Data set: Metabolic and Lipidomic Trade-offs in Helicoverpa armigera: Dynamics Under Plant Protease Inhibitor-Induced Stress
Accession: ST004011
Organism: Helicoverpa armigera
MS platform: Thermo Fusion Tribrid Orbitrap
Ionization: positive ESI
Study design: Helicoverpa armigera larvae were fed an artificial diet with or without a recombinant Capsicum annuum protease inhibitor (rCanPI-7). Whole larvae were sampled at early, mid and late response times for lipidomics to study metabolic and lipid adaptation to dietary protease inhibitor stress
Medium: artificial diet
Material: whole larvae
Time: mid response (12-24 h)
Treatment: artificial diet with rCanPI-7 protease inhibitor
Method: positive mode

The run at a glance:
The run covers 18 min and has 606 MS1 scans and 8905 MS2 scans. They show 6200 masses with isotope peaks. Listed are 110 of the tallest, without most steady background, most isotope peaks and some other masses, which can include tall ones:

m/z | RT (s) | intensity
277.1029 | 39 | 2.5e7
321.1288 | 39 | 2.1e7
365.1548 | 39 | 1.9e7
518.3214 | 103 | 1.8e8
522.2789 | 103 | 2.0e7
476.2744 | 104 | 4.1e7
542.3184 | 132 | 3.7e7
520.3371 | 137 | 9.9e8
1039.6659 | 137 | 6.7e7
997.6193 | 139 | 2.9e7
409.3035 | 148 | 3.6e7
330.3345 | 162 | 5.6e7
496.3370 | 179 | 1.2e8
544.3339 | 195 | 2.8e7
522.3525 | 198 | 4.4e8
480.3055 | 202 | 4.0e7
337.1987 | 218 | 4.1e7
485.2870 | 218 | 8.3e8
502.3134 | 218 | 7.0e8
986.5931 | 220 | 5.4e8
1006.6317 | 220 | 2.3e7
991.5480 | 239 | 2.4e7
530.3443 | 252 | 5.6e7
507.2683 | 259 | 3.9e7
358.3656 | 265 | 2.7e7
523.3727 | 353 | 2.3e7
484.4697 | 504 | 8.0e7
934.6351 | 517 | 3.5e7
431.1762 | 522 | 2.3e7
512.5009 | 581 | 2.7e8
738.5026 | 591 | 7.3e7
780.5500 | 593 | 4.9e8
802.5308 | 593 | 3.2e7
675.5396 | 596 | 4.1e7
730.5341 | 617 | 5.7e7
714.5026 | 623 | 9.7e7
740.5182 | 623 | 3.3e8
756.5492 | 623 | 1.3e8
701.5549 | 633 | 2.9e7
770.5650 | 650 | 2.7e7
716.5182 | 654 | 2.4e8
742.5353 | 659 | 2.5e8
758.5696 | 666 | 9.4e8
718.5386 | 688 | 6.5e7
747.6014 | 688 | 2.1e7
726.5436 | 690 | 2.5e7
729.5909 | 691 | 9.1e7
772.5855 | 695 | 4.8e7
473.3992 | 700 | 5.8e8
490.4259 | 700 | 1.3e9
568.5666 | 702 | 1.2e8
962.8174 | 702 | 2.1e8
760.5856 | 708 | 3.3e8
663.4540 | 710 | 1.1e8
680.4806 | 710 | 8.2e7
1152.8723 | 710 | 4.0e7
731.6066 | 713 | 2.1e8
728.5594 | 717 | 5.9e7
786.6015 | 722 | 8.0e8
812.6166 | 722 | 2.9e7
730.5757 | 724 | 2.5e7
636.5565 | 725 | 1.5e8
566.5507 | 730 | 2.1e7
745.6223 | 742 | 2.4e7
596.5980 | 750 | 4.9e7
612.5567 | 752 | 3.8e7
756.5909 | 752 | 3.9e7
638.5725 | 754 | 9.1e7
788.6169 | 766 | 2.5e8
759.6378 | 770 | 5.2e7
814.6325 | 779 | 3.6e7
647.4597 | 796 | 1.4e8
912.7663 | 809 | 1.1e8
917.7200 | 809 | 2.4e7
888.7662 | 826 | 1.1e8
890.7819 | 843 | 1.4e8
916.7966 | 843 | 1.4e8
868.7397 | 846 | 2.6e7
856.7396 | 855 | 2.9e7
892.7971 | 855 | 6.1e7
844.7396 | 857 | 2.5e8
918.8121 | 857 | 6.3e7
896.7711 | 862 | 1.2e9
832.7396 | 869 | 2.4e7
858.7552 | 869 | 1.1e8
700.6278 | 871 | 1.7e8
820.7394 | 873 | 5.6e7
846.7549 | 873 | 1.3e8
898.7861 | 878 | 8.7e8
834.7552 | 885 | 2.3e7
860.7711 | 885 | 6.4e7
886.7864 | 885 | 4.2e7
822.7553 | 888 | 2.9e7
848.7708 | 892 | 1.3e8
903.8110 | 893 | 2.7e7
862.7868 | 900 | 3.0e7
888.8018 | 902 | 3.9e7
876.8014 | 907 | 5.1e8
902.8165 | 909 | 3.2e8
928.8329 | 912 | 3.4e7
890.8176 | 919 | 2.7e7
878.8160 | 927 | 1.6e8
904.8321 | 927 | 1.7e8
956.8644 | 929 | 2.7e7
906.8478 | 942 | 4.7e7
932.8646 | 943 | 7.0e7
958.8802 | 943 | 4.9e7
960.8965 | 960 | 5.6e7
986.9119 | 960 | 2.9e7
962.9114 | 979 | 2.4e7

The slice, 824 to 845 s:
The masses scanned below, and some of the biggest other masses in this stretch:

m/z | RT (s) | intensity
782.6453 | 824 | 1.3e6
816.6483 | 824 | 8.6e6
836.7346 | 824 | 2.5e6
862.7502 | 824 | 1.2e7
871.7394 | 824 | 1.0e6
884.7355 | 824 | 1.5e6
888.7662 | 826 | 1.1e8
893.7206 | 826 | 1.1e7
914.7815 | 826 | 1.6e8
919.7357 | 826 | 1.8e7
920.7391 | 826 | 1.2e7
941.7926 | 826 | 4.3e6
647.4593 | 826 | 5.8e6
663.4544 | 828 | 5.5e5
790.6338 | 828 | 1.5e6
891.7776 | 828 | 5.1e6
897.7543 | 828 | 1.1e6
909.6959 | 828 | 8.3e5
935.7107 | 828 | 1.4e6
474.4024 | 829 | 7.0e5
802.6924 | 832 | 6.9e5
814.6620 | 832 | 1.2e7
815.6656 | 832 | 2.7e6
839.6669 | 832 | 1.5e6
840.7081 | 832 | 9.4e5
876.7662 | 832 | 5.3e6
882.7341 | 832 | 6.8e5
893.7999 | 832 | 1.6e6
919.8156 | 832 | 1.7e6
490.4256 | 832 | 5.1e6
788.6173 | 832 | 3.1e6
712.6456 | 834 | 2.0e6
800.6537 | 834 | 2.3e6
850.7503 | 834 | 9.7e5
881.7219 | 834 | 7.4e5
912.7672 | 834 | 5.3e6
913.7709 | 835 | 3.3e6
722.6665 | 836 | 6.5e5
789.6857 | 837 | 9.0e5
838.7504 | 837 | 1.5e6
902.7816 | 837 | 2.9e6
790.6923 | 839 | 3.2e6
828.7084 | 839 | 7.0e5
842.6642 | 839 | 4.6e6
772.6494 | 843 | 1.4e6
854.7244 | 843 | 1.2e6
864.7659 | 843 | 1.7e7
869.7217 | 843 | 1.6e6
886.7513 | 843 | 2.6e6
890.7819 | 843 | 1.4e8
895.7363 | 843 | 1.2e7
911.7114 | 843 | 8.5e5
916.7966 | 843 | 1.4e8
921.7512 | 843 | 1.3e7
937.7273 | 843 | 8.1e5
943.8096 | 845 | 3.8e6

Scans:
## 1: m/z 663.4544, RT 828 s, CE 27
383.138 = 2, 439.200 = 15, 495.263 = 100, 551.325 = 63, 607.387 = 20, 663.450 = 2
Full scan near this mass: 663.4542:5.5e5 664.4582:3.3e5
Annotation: Level 2: Tris(2,4-di-tert-butylphenyl)phosphate | C42H63O4P | [M+H]+ | CC(C)(C)c1ccc(OP(=O)(Oc2ccc(C(C)(C)C)cc2C(C)(C)C)Oc2ccc(C(C)(C)C)cc2C(C)(C)C)c(C(C)(C)C)c1. Class: Organic acids and derivatives > Organic phosphoric acids and derivatives.
Fragment ions:
  663.450 precursor
  607.387 C38H56O4P+ (C4H8 lost)
  551.325 C34H48O4P+
  495.263 C30H40O4P+
  439.200 C26H32O4P+
  383.138 C22H24O4P+

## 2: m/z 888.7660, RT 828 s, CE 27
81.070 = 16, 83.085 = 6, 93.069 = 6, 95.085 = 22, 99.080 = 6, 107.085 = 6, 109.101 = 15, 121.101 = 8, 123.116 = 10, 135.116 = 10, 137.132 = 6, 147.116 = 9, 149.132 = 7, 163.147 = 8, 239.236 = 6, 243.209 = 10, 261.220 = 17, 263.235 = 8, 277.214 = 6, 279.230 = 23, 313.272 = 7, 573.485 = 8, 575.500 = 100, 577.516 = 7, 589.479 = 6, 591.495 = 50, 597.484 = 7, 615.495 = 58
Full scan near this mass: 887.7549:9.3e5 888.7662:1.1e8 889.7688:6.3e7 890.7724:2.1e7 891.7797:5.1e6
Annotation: Tentative composition C55H102NO7+.
Fragment ions:
  615.495 C39H67O5+
  591.495 C37H67O5+
  589.479 C37H65O5+
  577.516 C37H69O4+
  575.500 C37H67O4+
  573.485 C37H65O4+
  313.272 C19H37O3+
  279.230 C18H31O2+
  277.214 C18H29O2+
  263.235 C18H31O+
  261.220 C18H29O+
  243.209 C18H27+
  239.236 C16H31O+
  163.147 C12H19+
  149.132 C11H17+
  147.116 C11H15+
  137.132 C10H17+
  135.116 C10H15+
  123.116 C9H15+
  121.101 C9H13+
  109.101 C8H13+
  107.085 C8H11+
  99.080 C6H11O+
  95.085 C7H11+
  93.069 C7H9+
  83.085 C6H11+
  81.070 C6H9+

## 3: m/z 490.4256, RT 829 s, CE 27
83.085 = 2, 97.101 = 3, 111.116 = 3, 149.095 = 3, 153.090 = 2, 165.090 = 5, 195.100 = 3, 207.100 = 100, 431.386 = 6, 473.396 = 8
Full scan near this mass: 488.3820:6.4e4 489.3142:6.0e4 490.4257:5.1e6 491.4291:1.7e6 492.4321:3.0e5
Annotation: Tentative: alpha-TOCHOPHERYL ACETATE (C31H52O3, [M+NH4]+), CC(=O)Oc1c(C)c(C)c2c(c1C)CCC(C)(CCCC(C)CCCC(C)CCCC(C)C)O2, or a close isomer. Chain, branch and double-bond positions are not determined. Compound class: Lipids and lipid-like molecules / Prenol lipids.
Fragment ions:
  431.386 C29H51O2+ (C2H5NO lost)
  207.100 C12H15O3+
  195.100 C11H15O3+
  165.090 C10H13O2+
  153.090 C9H13O2+
  149.095 C10H13O+
  111.116 C8H15+
  97.101 C7H13+
  83.085 C6H11+

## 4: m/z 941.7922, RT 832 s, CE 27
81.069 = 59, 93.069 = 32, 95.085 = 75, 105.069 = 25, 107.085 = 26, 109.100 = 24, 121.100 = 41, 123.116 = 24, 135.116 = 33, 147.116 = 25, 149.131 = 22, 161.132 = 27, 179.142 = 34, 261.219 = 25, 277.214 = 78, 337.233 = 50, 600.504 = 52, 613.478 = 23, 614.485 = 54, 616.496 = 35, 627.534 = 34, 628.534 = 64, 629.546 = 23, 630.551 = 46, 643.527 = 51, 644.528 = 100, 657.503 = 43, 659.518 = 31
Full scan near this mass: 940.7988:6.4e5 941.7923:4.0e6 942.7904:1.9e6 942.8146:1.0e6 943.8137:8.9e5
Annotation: By mass alone: 161.132 C12H17+, 135.116 C10H15+, 123.116 C9H15+, 107.085 C8H11+, 95.085 C7H11+, 93.069 C7H9+, 81.069 C6H9+.

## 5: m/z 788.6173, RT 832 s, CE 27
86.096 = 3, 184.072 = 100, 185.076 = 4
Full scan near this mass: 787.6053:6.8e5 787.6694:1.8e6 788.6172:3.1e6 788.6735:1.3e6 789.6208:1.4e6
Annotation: PC 36:1, C44H86NO8P, [M+H]+; phosphatidylcholine by its class-specific fragments.
Fragment ions:
  184.072 C5H15NO4P+

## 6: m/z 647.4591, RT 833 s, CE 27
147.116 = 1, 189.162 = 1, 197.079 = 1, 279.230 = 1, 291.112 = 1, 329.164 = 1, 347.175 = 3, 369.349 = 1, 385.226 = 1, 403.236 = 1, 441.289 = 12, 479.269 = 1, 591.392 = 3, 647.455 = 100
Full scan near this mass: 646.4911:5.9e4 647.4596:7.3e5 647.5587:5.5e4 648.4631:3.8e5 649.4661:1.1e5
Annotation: Neutral losses: C4H8 to 591.392. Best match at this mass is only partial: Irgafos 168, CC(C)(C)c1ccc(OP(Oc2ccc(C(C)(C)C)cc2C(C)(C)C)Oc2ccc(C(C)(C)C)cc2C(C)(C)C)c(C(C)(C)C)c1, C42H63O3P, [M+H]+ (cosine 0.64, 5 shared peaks).

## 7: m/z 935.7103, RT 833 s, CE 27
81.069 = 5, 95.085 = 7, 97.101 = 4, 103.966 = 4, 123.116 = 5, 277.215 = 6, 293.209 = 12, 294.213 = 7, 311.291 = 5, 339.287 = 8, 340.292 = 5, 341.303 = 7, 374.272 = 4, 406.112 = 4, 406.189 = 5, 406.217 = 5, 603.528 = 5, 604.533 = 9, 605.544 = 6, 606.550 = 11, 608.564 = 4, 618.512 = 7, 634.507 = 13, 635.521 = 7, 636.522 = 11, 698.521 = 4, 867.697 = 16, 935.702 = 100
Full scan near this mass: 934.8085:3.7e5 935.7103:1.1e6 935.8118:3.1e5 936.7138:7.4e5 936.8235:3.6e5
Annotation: Ion formula C57H100KO7+; adduct and structure open. Estimated probability 0.96. Class: Glycerolipids. This ion alone may not settle the call.
Fragment ions:
  935.702 precursor
  635.521 C39H71O6+
  341.303 C21H41O3+
  339.287 C21H39O3+
  311.291 C20H39O2+
  293.209 C18H29O3+
  277.215 C18H29O2+
  123.116 C9H15+
  97.101 C7H13+
  95.085 C7H11+
  81.069 C6H9+

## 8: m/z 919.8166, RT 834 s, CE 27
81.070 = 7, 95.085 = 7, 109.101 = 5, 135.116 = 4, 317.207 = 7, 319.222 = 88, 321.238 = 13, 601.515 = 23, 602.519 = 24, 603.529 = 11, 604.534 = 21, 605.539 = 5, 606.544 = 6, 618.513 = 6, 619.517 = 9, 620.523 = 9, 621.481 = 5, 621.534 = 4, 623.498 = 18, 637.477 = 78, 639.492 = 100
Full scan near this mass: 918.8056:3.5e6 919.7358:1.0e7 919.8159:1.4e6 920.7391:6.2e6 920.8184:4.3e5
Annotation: Tentative composition C57H108NO7+. The selected precursor is its M+1 isotope peak. The spectrum may be mixed.

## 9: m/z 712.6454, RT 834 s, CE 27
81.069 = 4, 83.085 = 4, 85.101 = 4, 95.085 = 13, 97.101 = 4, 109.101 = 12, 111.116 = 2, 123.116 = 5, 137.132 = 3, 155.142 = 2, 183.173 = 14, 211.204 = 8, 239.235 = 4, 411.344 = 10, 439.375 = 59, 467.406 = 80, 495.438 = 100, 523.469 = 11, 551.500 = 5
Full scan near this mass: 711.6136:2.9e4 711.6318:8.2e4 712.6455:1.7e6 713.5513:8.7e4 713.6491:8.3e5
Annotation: [M+NH4]+ of TG 40:0, C43H82O6 (rule-based lipid annotation). Sum composition; the individual chains are not resolved.
Fragment ions:
  551.500 C35H67O4+
  523.469 C33H63O4+
  495.438 C31H59O4+
  467.406 C29H55O4+
  439.375 C27H51O4+
  411.344 C25H47O4+
  239.235 C16H31O+
  211.204 C14H27O+
  183.173 C12H23O+
  123.116 C9H15+
  109.101 C8H13+
  95.085 C7H11+
  83.085 C6H11+
  81.069 C6H9+

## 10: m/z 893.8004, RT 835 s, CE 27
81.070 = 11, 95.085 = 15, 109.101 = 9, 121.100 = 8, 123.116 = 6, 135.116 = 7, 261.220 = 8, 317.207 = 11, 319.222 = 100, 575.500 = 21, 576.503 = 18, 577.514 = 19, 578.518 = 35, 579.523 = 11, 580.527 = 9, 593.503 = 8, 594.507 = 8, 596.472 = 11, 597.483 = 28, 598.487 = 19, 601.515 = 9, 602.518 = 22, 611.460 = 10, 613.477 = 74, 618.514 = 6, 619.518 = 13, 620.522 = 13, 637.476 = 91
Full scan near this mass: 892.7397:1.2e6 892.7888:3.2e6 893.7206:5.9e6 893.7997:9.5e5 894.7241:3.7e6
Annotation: Tentative composition C55H106NO7+. The selected precursor is its M+1 isotope peak. The spectrum may be mixed.

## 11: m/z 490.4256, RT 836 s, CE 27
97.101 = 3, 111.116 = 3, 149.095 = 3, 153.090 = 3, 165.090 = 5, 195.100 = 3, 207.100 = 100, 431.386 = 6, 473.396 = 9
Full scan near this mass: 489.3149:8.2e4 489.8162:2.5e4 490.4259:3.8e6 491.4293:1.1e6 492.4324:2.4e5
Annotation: Formula C31H52O3, ion [M+NH4]+. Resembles alpha-TOCHOPHERYL ACETATE (CC(=O)Oc1c(C)c(C)c2c(c1C)CCC(C)(CCCC(C)CCCC(C)CCCC(C)C)O2) but not peak for peak; possibly an isomer. Chain, branch and double-bond positions are not determined. (Lipids and lipid-like molecules / Prenol lipids).
Fragment ions:
  431.386 C29H51O2+ (C2H5NO lost)
  207.100 C12H15O3+
  195.100 C11H15O3+
  165.090 C10H13O2+
  153.090 C9H13O2+
  149.095 C10H13O+
  111.116 C8H15+
  97.101 C7H13+

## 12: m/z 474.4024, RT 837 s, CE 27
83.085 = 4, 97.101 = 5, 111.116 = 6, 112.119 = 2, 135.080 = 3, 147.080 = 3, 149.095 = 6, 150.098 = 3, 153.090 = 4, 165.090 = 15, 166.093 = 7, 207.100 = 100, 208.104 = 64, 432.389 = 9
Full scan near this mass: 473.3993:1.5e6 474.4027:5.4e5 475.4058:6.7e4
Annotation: [M+H]+ of C31H52O3; a weak lead is alpha-TOCHOPHERYL ACETATE, CC(=O)Oc1c(C)c(C)c2c(c1C)CCC(C)(CCCC(C)CCCC(C)CCCC(C)C)O2 or something close to it. Estimated probability 0.66. Class: Prenol lipids. The selected precursor is its M+1 isotope peak.

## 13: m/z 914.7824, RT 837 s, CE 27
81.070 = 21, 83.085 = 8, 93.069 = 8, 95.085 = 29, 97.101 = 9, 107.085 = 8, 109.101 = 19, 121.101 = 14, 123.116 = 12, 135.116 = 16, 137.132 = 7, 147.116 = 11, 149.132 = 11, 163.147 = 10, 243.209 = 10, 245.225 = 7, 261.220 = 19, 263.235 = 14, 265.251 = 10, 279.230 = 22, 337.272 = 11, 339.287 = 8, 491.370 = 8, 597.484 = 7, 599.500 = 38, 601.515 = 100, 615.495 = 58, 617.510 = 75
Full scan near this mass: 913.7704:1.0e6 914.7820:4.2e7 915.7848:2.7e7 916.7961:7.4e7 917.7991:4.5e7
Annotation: Elutes with scan 7, and together they fit one molecule, C57H100O7, as [M+K]+ there and [M+NH4]+ here. So this ion is probably C57H104NO7+.
Fragment ions:
  617.510 C39H69O5+
  615.495 C39H67O5+
  601.515 C39H69O4+
  599.500 C39H67O4+
  597.484 C39H65O4+
  491.370 C30H51O5+
  339.287 C21H39O3+
  337.272 C21H37O3+
  279.230 C18H31O2+
  265.251 C18H33O+
  263.235 C18H31O+
  261.220 C18H29O+
  245.225 C18H29+
  243.209 C18H27+
  163.147 C12H19+
  149.132 C11H17+
  147.116 C11H15+
  137.132 C10H17+
  135.116 C10H15+
  123.116 C9H15+
  121.101 C9H13+
  109.101 C8H13+
  107.085 C8H11+
  97.101 C7H13+
  95.085 C7H11+
  93.069 C7H9+
  83.085 C6H11+
  81.070 C6H9+

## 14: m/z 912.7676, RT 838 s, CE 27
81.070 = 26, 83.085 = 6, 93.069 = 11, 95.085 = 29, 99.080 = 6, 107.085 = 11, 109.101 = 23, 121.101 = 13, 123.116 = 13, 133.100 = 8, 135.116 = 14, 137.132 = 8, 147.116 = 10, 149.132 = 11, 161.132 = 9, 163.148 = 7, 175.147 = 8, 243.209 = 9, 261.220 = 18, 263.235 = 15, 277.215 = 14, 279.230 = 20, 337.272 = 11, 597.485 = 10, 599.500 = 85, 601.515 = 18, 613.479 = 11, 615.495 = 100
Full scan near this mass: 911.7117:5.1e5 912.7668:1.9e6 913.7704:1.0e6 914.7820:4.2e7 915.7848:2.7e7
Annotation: Ion formula C55H103NNaO7+; adduct and structure open. This ion alone may not settle the call. Estimated probability 0.91.
Fragment ions:
  613.479 C37H66NaO5+
  597.485 C37H66NaO4+
  175.147 C13H19+
  163.148 C12H19+
  161.132 C12H17+
  149.132 C11H17+
  147.116 C11H15+
  137.132 C10H17+
  135.116 C10H15+
  133.100 C10H13+
  123.116 C9H15+
  121.101 C9H13+
  109.101 C8H13+
  107.085 C8H11+
  99.080 C6H11O+
  95.085 C7H11+
  93.069 C7H9+
  83.085 C6H11+
  81.070 C6H9+

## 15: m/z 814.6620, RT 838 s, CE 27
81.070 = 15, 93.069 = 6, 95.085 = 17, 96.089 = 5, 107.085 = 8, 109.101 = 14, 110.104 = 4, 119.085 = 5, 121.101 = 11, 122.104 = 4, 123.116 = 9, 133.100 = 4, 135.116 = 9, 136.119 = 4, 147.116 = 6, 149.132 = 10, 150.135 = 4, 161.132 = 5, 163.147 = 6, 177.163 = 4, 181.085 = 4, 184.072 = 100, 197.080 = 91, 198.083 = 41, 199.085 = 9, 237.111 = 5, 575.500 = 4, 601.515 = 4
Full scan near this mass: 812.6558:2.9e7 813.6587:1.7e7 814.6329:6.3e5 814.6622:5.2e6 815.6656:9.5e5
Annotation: By mass alone: 163.147 C12H19+, 149.132 C11H17+, 147.116 C11H15+, 135.116 C10H15+, 123.116 C9H15+, 121.101 C9H13+, 109.101 C8H13+, 107.085 C8H11+, 95.085 C7H11+, 93.069 C7H9+, 81.070 C6H9+.

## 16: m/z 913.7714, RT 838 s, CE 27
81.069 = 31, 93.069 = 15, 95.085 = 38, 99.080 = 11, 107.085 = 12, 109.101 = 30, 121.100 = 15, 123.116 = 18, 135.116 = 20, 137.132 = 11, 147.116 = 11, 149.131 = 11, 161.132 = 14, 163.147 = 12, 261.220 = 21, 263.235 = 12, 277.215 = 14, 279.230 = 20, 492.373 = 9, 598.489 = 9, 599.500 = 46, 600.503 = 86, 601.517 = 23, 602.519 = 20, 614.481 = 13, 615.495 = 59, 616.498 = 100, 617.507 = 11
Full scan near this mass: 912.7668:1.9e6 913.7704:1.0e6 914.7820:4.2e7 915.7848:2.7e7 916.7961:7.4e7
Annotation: Tentative composition C57H102NO7+.

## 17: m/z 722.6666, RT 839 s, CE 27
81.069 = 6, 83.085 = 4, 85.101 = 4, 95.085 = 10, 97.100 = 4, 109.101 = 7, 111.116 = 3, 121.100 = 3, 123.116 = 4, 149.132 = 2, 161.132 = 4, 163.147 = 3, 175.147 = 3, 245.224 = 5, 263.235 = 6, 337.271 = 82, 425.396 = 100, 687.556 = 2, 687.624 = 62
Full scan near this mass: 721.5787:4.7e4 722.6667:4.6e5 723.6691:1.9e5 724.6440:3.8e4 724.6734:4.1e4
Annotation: [M+NH4]+ of DG 18:2_24:0, C45H84O5 (rule-based lipid annotation).
Fragment ions:
  687.624 C45H83O4+ (H2O + NH3 lost)
  425.396 C27H53O3+
  337.271 C21H37O3+
  263.235 C18H31O+
  245.224 C18H29+
  123.116 C9H15+
  109.101 C8H13+
  97.100 C7H13+
  95.085 C7H11+
  83.085 C6H11+
  81.069 C6H9+

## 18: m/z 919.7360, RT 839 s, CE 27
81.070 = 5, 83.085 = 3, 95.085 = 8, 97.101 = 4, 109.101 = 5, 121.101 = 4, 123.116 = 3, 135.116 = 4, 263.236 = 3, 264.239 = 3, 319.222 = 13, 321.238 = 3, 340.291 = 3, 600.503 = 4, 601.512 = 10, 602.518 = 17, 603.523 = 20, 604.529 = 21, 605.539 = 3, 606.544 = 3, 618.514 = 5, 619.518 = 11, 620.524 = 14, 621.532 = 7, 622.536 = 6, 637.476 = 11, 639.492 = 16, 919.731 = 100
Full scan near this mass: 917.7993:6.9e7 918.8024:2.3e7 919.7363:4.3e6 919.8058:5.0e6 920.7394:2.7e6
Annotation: Elutes with scan 7, and together they fit one molecule, C57H100O7, as [M+K]+ there and [M+Na]+ here. The ion is then C57H100NaO7+.
Fragment ions:
  919.731 precursor
  619.518 C37H72NaO5+
  263.236 C18H31O+
  135.116 C10H15+
  123.116 C9H15+
  121.101 C9H13+
  109.101 C8H13+
  97.101 C7H13+
  95.085 C7H11+
  83.085 C6H11+
  81.070 C6H9+

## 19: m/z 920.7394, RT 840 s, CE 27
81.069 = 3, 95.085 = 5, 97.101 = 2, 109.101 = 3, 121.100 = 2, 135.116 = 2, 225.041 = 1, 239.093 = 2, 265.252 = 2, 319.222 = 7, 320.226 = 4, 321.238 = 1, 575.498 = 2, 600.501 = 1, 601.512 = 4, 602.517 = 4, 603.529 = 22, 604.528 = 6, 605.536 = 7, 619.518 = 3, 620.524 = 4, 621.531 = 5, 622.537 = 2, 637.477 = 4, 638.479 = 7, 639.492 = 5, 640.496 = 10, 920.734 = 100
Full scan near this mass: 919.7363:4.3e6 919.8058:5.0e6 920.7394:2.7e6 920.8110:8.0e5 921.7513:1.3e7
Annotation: Tentative composition C57H100NaO7+.

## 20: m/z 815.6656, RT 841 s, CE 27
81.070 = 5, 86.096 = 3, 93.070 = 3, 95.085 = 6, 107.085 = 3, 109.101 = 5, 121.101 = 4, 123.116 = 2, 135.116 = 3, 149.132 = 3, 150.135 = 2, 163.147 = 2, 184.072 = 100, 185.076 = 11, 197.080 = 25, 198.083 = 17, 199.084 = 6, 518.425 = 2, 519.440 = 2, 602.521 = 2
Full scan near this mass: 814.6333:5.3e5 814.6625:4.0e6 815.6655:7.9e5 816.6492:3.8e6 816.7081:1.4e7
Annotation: Tentatively the lipid PC O-38:3 (C46H88NO7P, [M+NH4]+). This ion alone may not settle the call. Estimated probability 0.57.
Fragment ions:
  197.080 C10H13O4+
  184.072 C5H15NO4P+
  109.101 C8H13+
  95.085 C7H11+
  81.070 C6H9+

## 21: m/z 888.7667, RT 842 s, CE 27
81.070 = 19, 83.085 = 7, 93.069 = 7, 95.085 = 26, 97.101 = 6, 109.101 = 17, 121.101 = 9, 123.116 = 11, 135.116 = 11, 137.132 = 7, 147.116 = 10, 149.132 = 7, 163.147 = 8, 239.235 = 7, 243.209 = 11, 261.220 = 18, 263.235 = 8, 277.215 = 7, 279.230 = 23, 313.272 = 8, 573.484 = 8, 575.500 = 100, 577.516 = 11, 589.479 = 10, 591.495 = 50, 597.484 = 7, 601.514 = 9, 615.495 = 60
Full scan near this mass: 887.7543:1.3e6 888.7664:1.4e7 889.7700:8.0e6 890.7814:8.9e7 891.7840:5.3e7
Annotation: Tentative composition C55H102NO7+.
Fragment ions:
  615.495 C39H67O5+
  601.514 C39H69O4+
  591.495 C37H67O5+
  589.479 C37H65O5+
  577.516 C37H69O4+
  575.500 C37H67O4+
  573.484 C37H65O4+
  313.272 C19H37O3+
  279.230 C18H31O2+
  277.215 C18H29O2+
  263.235 C18H31O+
  261.220 C18H29O+
  243.209 C18H27+
  239.235 C16H31O+
  163.147 C12H19+
  149.132 C11H17+
  147.116 C11H15+
  137.132 C10H17+
  135.116 C10H15+
  123.116 C9H15+
  121.101 C9H13+
  109.101 C8H13+
  97.101 C7H13+
  95.085 C7H11+
  93.069 C7H9+
  83.085 C6H11+
  81.070 C6H9+

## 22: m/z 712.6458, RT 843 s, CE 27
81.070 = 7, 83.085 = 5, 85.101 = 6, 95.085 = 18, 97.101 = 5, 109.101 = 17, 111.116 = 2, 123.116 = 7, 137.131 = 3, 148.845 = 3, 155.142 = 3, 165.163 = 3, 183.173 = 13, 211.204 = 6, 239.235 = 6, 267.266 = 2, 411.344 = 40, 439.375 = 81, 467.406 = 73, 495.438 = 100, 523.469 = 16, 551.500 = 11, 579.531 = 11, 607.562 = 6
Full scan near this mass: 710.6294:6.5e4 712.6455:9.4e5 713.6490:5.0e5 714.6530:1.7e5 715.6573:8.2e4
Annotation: triacylglycerol; TG 40:0; C43H82O6; [M+NH4]+.
Fragment ions:
  607.562 C39H75O4+
  579.531 C37H71O4+
  551.500 C35H67O4+
  523.469 C33H63O4+
  495.438 C31H59O4+
  467.406 C29H55O4+
  439.375 C27H51O4+
  411.344 C25H47O4+
  239.235 C16H31O+
  211.204 C14H27O+
  183.173 C12H23O+
  123.116 C9H15+
  109.101 C8H13+
  97.101 C7H13+
  95.085 C7H11+
  85.101 C6H13+
  83.085 C6H11+
  81.070 C6H9+

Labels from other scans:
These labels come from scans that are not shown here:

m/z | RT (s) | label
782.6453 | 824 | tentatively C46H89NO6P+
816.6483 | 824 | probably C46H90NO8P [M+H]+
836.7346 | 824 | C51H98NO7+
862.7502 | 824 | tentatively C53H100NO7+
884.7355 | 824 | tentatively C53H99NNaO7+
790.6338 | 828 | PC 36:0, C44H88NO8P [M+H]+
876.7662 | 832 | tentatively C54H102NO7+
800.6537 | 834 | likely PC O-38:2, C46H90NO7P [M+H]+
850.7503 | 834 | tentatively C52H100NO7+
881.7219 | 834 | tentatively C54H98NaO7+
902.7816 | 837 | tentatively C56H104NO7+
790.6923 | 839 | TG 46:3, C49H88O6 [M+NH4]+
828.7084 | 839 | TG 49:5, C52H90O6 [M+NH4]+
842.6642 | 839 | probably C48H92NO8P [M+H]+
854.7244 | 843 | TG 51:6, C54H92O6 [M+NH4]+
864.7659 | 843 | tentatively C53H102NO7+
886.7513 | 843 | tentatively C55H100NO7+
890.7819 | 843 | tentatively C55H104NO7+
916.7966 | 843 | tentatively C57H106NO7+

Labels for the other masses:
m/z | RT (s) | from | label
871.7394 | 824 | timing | probably [M+H]+ of the molecule that gives 888.7662 (tentatively C55H98O7)
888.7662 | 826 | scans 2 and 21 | tentatively C55H102NO7+, which with 871.7394, 893.7206 and 909.6959 fits [M+NH4]+ of C55H98O7
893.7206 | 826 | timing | probably [M+Na]+ of the molecule that gives 888.7662 (tentatively C55H98O7)
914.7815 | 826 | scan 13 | tentatively C57H104NO7+, which with 897.7543, 919.7357 and 935.7107 fits [M+NH4]+ of C57H100O7
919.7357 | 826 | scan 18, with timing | probably [M+Na]+ of the molecule that gives 914.7815 (tentatively C57H100O7)
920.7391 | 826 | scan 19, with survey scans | probably an isotope peak of 919.7357
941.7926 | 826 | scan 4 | unknown
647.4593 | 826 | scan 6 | unknown
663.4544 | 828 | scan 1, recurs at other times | putatively Tris(2,4-di-tert-butylphenyl)phosphate, C42H63O4P [M+H]+, usually a lab contaminant (perhaps background, or a peak's tail)
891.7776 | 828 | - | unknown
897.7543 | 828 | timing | probably [M+H]+ of the molecule that gives 914.7815 (tentatively C57H100O7)
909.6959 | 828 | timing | probably [M+K]+ of the molecule that gives 888.7662 (tentatively C55H98O7)
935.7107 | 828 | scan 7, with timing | probably [M+K]+ of the molecule that gives 914.7815 (tentatively C57H100O7)
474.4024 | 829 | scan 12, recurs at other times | perhaps an isotope peak of C31H53O3+ (perhaps background, or a peak's tail)
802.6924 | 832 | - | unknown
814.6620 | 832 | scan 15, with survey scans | probably an isotope peak of 812.6556
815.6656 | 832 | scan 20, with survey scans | probably an isotope peak of 812.6556, and not the ion that its scan alone suggests
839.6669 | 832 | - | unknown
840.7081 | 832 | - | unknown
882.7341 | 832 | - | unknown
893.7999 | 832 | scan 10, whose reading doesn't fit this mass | unknown
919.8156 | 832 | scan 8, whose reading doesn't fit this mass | unknown
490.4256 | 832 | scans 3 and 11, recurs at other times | tentatively alpha-TOCHOPHERYL ACETATE or an isomer, C31H52O3 [M+NH4]+ (perhaps background, or a peak's tail)
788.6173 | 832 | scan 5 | PC 36:1, C44H86NO8P [M+H]+
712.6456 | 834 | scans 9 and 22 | TG 40:0, C43H82O6 [M+NH4]+
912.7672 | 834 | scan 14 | probably C55H103NNaO7+
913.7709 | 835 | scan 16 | perhaps an isotope peak of C57H102NO7+
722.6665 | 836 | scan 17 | DG 18:2_24:0, C45H84O5 [M+NH4]+
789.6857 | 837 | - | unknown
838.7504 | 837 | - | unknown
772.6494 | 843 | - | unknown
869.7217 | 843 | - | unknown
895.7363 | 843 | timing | probably [M+Na]+ of the molecule that gives 890.7819 (tentatively C55H100O7)
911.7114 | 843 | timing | probably [M+K]+ of the molecule that gives 890.7819 (tentatively C55H100O7)
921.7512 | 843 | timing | probably [M+Na]+ of the molecule that gives 916.7966 (tentatively C57H102O7)
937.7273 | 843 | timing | probably [M+K]+ of the molecule that gives 916.7966 (tentatively C57H102O7)
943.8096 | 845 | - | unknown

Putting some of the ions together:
- At 826 s, 4 masses probably come from one molecule, C57H100O7: 914.7815 [M+NH4]+, 897.7543 [M+H]+, 919.7357 [M+Na]+ and 935.7107 [M+K]+.
- At 826 s, 4 masses probably come from one molecule, C55H98O7: 888.7662 [M+NH4]+, 871.7394 [M+H]+, 893.7206 [M+Na]+ and 909.6959 [M+K]+.
- At 843 s, 3 masses probably come from one molecule, C57H102O7: 916.7966 [M+NH4]+, 921.7512 [M+Na]+ and 937.7273 [M+K]+.
- At 843 s, 3 masses probably come from one molecule, C55H100O7: 890.7819 [M+NH4]+, 895.7363 [M+Na]+ and 911.7114 [M+K]+.